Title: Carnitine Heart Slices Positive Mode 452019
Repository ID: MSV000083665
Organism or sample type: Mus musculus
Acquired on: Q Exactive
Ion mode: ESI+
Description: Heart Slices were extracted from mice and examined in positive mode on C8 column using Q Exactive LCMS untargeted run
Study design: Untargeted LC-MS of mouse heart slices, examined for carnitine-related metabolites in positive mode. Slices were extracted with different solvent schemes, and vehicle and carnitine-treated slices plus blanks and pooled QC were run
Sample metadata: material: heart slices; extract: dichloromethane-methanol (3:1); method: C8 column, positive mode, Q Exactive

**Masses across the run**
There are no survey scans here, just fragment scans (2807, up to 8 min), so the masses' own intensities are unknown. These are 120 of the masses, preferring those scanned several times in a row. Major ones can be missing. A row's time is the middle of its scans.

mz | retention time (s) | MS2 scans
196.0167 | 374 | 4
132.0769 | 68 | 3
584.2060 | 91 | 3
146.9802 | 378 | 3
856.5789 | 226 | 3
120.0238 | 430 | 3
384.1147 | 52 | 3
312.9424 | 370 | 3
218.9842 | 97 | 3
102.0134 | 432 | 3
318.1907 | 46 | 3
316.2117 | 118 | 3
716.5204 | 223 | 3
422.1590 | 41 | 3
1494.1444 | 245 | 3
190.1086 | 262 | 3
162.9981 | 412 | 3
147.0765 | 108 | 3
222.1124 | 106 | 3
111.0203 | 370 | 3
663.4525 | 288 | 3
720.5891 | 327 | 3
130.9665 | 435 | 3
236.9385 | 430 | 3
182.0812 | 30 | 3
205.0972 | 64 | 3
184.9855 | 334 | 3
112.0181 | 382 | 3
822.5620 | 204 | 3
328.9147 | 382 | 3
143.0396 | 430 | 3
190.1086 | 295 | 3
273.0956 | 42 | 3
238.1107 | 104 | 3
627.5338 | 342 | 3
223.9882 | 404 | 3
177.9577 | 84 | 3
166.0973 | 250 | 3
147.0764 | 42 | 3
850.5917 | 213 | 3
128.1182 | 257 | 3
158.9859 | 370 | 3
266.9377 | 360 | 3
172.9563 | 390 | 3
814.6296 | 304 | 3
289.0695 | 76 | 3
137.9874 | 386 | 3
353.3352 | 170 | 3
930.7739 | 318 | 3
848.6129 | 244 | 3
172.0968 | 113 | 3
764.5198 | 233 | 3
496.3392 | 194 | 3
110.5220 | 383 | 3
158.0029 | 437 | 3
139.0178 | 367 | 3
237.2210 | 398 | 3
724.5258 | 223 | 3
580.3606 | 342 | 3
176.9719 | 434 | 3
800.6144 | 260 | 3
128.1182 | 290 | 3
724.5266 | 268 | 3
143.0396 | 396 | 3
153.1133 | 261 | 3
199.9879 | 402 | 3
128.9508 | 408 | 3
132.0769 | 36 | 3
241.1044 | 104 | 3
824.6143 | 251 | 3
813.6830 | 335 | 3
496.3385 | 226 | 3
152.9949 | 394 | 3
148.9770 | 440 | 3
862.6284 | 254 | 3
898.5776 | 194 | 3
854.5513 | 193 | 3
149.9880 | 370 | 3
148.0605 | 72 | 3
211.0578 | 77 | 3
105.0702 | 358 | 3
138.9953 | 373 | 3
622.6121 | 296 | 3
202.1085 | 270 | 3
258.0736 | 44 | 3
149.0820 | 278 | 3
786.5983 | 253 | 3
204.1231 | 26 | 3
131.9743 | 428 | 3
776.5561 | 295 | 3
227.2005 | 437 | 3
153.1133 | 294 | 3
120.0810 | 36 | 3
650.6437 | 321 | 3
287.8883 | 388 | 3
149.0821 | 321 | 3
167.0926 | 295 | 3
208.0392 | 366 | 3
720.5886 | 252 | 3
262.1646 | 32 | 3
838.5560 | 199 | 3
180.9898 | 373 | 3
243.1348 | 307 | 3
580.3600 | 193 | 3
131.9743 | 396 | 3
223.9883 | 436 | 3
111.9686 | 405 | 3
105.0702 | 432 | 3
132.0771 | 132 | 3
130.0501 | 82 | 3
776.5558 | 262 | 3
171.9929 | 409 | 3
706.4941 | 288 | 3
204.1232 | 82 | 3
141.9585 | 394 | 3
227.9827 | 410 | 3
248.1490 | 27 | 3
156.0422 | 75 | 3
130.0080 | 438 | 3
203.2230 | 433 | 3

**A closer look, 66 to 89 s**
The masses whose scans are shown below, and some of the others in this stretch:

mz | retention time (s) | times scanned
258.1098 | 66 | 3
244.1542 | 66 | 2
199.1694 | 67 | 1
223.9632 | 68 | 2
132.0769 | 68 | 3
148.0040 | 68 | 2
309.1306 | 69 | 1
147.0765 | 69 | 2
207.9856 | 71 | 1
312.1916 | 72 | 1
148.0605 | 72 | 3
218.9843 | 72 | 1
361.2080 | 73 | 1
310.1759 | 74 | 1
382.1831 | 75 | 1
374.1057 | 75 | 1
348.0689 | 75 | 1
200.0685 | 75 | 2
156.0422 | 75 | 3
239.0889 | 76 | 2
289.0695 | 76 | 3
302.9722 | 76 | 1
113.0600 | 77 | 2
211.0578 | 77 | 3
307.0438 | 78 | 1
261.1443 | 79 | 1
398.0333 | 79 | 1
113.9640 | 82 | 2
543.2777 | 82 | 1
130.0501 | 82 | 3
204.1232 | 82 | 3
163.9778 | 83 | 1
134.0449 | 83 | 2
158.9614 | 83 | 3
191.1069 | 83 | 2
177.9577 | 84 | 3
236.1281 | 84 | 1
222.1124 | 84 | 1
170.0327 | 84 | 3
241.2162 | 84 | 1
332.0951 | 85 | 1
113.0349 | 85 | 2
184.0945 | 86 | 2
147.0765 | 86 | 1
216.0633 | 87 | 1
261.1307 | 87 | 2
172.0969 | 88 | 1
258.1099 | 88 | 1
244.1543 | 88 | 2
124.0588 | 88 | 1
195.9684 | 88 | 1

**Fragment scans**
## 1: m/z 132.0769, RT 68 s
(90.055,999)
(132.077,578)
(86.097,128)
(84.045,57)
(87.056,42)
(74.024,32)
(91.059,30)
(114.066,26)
Fragments: 90.055 C3H8NO2+, 87.056 C3H7N2O+. [M+H]+ of C4H9N3O2, probably Creatine, CN(CC(=O)O)C(=N)N.
Chance of each structure for C4H9N3O2 [M+H]+:
  Creatine, CN(CC(=O)O)C(=N)N: 0.88
  not listed: 0.12

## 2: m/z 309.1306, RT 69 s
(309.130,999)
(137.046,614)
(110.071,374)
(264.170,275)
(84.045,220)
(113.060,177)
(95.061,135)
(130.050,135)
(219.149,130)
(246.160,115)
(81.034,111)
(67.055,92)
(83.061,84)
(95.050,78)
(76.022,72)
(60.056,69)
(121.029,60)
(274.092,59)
[M+Na]+ of C14H22O6; best candidate, uncertain: C=C(C)C(=O)OCCOCCOCCOC(=O)C(=C)C. Another ion of the same compound would help confirm this.

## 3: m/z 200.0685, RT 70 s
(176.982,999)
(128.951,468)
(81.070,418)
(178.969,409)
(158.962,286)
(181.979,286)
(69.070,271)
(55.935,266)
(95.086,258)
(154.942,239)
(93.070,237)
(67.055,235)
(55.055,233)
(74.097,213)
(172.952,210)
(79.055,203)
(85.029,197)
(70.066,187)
Low-mass fragments fit 93.070 C7H9+, 81.070 C6H9+, 69.070 C5H9+, 67.055 C5H7+, 55.055 C4H7+.

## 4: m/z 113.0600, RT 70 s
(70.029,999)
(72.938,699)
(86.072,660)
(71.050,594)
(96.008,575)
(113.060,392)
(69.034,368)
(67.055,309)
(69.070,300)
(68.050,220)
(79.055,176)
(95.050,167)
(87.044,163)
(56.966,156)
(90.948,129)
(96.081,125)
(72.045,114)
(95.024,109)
Precursor loses H2O to 95.050, C2H2O to 71.050, CO2 to 69.070, CH2O2 to 67.055. Tentative composition C6H9O2+. Possibly formed in the source.

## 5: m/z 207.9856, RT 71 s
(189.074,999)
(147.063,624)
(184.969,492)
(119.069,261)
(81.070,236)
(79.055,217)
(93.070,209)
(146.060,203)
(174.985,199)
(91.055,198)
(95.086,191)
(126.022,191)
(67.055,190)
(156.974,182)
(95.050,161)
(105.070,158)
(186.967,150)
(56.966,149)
Not annotated.

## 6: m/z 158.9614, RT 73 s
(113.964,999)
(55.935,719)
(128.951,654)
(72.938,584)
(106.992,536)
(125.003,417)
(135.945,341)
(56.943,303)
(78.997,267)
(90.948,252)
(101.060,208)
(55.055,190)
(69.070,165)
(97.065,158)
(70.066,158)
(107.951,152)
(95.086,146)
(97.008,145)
Reads as salt cluster ion.

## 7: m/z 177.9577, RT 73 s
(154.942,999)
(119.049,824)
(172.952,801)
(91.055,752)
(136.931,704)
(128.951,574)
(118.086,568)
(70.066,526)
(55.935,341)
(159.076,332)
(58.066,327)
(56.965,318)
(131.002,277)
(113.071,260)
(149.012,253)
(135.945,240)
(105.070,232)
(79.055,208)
Reads as metal adduct ion.

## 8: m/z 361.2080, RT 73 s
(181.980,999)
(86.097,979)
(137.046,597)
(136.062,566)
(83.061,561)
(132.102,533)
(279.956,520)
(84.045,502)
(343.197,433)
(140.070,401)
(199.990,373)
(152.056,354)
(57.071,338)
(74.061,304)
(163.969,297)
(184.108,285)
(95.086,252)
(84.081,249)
Low-mass fragments fit 86.097 C5H12N+, 84.045 C4H6NO+, 83.061 C4H7N2+, 74.061 C3H8NO+, 57.071 C4H9+.

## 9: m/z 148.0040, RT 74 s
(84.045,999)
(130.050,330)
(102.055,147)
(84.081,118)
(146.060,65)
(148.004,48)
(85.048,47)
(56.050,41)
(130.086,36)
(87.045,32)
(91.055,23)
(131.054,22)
Composition C2H7NNaO3S+; not identified further. Another ion of the same compound would help confirm this. Much of the strong signal is not assigned to this ion.

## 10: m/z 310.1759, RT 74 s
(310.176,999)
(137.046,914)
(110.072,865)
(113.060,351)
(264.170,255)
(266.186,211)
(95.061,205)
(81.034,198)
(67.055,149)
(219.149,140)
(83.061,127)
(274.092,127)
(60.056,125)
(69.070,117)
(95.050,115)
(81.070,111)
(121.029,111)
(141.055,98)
Fragments: 113.060 C6H9O2+, 110.072 C5H8N3+. Ion C15H24N3O4+, likely [M+H]+ of C15H23N3O4; structure open.

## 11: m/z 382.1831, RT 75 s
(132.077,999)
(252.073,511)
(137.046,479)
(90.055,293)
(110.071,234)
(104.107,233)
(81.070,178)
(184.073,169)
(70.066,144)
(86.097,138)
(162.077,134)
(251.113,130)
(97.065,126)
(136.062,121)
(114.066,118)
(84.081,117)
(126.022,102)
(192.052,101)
Low-mass fragments fit 110.071 C5H8N3+, 104.107 C5H14NO+, 90.055 C3H8NO2+, 81.070 C6H9+, 70.066 C4H8N+.

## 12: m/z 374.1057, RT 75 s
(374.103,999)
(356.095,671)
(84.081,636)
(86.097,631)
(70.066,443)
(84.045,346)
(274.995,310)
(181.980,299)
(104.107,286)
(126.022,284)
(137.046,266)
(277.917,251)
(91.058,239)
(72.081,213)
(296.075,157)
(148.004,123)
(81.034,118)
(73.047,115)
Low-mass fragments fit 104.107 C5H14NO+, 86.097 C5H12N+, 84.081 C5H10N+, 84.045 C4H6NO+, 70.066 C4H8N+. Candidate ion formulas, none certain: C19H20NO5S+ 0.19.

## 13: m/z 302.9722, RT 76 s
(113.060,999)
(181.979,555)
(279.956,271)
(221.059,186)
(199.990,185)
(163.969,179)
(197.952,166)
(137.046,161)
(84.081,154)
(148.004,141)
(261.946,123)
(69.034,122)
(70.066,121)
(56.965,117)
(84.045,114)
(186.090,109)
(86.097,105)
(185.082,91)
Low-mass fragments fit 86.097 C5H12N+, 84.081 C5H10N+, 84.045 C4H6NO+, 70.066 C4H8N+, 69.034 C4H5O+.

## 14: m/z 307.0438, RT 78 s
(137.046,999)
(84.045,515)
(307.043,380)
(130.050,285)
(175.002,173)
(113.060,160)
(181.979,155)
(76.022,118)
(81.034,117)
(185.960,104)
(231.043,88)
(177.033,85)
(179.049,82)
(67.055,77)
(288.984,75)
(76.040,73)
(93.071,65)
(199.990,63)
Precursor loses C5H8O4 to 175.002. Tentative composition C10H12KN4O5+. Another ion of the same compound would help confirm this.

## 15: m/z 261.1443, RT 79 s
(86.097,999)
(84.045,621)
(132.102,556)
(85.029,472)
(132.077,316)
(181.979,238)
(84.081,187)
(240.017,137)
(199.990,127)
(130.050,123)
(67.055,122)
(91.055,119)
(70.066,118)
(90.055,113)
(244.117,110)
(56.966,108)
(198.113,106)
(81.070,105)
Precursor loses C5H7NO3 to 132.102. Peaks explained: 132.102 C6H14NO2+, 130.050 C5H8NO3+, 86.097 C5H12N+, 85.029 C4H5O2+, 84.081 C5H10N+, 84.045 C4H6NO+. Ion C11H21N2O5+, likely [M+H]+ of C11H20N2O5; structure open.
Chance of each structure for C11H20N2O5 [M+H]+:
  gamma-Glu-Ile, CCC(C)C(NC(=O)CCC(N)C(=O)O)C(=O)O: 0.23
  gamma-Glutamylleucine, CC(C)CC(NC(=O)CCC(N)C(=O)O)C(=O)O: 0.22
  not listed: 0.55

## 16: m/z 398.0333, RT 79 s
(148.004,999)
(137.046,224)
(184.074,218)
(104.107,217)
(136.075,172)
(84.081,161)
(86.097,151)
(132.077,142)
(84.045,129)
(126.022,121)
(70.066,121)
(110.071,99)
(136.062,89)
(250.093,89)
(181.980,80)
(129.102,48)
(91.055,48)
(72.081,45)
Low-mass fragments fit 104.107 C5H14NO+, 86.097 C5H12N+, 84.081 C5H10N+, 84.045 C4H6NO+, 70.066 C4H8N+.

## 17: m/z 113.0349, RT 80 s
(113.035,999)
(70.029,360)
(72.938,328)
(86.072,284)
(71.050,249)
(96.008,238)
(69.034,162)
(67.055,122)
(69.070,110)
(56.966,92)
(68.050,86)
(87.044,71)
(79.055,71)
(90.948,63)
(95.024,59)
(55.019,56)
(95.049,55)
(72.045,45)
Precursor loses NH3 to 96.008, H2O to 95.024, HNCO to 70.029. Peaks explained: 96.008 C4H2NO2+, 95.024 C4H3N2O+, 70.029 C3H4NO+. [M+H]+ of C4H4N2O2, probably Uracil, O=c1cc[nH]c(=O)[nH]1.

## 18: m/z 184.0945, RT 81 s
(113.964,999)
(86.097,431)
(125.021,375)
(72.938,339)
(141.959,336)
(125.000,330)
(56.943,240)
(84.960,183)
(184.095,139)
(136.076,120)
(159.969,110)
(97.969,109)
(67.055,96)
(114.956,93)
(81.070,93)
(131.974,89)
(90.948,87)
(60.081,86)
Precursor loses C3H9N to 125.021. Tentative composition C7H15NNaO3+. Another ion of the same compound would help confirm this. Much of the strong signal is not assigned to this ion.

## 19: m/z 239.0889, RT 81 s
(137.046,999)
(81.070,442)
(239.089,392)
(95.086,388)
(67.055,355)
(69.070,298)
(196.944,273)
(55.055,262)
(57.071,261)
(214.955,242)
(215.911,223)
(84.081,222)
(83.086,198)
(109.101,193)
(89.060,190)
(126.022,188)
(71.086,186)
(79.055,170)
Low-mass fragments fit 95.086 C7H11+, 81.070 C6H9+, 69.070 C5H9+, 67.055 C5H7+, 55.055 C4H7+.

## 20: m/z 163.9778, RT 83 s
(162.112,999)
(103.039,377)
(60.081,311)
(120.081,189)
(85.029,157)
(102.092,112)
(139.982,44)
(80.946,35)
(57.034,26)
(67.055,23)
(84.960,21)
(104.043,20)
Tentative composition C2H7KNO3S+. Another ion of the same compound would help confirm this. Much of the strong signal is not assigned to this ion.

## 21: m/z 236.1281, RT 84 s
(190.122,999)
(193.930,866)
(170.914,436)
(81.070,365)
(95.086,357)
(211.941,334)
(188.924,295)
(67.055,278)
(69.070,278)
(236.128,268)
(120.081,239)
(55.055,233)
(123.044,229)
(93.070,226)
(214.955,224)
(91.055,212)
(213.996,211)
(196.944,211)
Precursor loses CH2O2 to 190.122. Assigned ions: 190.122 C12H16NO+, 95.086 C7H11+, 81.070 C6H9+, 67.055 C5H7+. Ion C13H18NO3+, likely [M+H]+ of C13H17NO3; structure open.

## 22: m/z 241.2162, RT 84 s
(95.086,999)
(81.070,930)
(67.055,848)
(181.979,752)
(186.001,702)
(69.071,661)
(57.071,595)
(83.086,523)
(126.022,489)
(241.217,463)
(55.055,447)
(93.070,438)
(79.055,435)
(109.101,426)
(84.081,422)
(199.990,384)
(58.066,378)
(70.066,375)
Low-mass fragments fit 95.086 C7H11+, 81.070 C6H9+, 69.071 C5H9+, 67.055 C5H7+, 57.071 C4H9+.

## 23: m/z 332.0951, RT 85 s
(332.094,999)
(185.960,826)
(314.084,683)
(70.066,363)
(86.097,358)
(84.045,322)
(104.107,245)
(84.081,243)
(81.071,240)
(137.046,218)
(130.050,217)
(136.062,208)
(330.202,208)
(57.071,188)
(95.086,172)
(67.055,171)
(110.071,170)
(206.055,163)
Low-mass fragments fit 104.107 C5H14NO+, 86.097 C5H12N+, 84.081 C5H10N+, 84.045 C4H6NO+, 70.066 C4H8N+.

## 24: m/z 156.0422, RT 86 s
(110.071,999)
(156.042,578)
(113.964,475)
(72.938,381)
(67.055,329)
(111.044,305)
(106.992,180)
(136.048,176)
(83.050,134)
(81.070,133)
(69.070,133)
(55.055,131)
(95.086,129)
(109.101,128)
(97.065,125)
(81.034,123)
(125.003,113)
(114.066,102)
Low-mass fragments fit 111.044 C6H7O2+, 83.050 C5H7O+, 81.034 C5H5O+.

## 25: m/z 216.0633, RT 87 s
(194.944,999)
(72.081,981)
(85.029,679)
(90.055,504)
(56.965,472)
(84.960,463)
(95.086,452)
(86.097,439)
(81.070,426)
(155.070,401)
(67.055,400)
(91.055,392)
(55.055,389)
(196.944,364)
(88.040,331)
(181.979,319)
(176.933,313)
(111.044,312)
Low-mass fragments fit 90.055 C3H8NO2+, 85.029 C4H5O2+, 81.070 C6H9+, 72.081 C4H10N+, 67.055 C5H7+.

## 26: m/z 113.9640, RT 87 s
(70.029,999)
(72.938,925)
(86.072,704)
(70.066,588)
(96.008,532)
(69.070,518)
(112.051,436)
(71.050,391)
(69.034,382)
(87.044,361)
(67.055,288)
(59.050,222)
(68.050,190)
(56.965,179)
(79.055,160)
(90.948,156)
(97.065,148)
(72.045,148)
Not annotated.

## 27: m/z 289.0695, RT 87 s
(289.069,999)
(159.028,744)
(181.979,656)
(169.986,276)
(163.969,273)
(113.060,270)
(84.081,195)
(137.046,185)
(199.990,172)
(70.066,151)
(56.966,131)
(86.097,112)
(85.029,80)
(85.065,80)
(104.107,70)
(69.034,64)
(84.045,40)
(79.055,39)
Low-mass fragments fit 113.060 C6H9O2+, 86.097 C5H12N+, 85.029 C4H5O2+, 84.081 C5H10N+, 70.066 C4H8N+.

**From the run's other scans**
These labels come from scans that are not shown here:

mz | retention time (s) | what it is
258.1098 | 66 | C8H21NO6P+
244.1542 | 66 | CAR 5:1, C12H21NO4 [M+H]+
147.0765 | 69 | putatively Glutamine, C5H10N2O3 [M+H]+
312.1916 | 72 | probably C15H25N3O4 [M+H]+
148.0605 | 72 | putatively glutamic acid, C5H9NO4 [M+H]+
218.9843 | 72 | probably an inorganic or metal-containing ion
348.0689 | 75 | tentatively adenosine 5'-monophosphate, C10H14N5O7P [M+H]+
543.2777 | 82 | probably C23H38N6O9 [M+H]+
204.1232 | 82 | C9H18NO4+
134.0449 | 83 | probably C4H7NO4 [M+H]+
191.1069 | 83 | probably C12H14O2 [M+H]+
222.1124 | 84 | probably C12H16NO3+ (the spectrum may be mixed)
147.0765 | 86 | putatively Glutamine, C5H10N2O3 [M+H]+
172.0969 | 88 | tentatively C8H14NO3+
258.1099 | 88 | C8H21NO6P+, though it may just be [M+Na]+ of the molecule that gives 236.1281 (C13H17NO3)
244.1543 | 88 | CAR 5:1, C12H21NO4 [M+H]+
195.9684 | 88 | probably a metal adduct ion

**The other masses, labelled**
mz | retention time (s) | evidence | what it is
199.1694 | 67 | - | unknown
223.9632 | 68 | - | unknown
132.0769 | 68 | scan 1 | likely Creatine, C4H9N3O2 [M+H]+
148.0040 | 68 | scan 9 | probably C2H7NNaO3S+ (the spectrum may be mixed)
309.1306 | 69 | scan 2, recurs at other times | tentatively C=C(C)C(=O)OCCOCCOCCOC(=O)C(=C)C, C14H22O6 [M+Na]+, usually a lab contaminant (perhaps background, or a peak's tail)
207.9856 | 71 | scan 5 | unknown
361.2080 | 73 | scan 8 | unknown
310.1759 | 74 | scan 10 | probably C15H23N3O4 [M+H]+
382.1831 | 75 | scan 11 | unknown
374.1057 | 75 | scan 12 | unknown
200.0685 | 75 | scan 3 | unknown
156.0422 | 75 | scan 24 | unknown
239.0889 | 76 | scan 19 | unknown
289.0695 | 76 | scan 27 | unknown
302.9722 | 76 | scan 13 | unknown
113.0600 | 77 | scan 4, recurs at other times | tentatively C6H9O2+ (perhaps background, or a peak's tail)
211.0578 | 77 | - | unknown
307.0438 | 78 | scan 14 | tentatively C10H12KN4O5+
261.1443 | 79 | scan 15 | probably C11H20N2O5 [M+H]+
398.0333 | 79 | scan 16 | unknown
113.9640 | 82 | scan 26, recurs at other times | unknown (perhaps background, or a peak's tail)
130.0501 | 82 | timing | probably [M+H-NH3]+ of the molecule that gives 147.0765 (putatively Glutamine)
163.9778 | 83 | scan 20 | tentatively C2H7KNO3S+ (the spectrum may be mixed)
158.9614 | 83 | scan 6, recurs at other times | probably a salt cluster ion (perhaps background, or a peak's tail)
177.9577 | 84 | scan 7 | probably a metal adduct ion
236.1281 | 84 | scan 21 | probably C13H17NO3 [M+H]+
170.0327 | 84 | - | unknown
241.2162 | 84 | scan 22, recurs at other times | unknown (perhaps background, or a peak's tail)
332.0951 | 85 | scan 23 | unknown
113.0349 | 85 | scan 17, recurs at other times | likely Uracil, C4H4N2O2 [M+H]+ (perhaps background, or a peak's tail)
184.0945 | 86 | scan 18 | tentatively C7H15NNaO3+ (the spectrum may be mixed)
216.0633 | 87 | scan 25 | unknown
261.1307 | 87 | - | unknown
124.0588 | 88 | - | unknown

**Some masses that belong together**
- At 86 s, 2 masses probably come from one molecule, putatively Glutamine (C5H10N2O3): 147.0765 [M+H]+ and 130.0501 [M+H-NH3]+.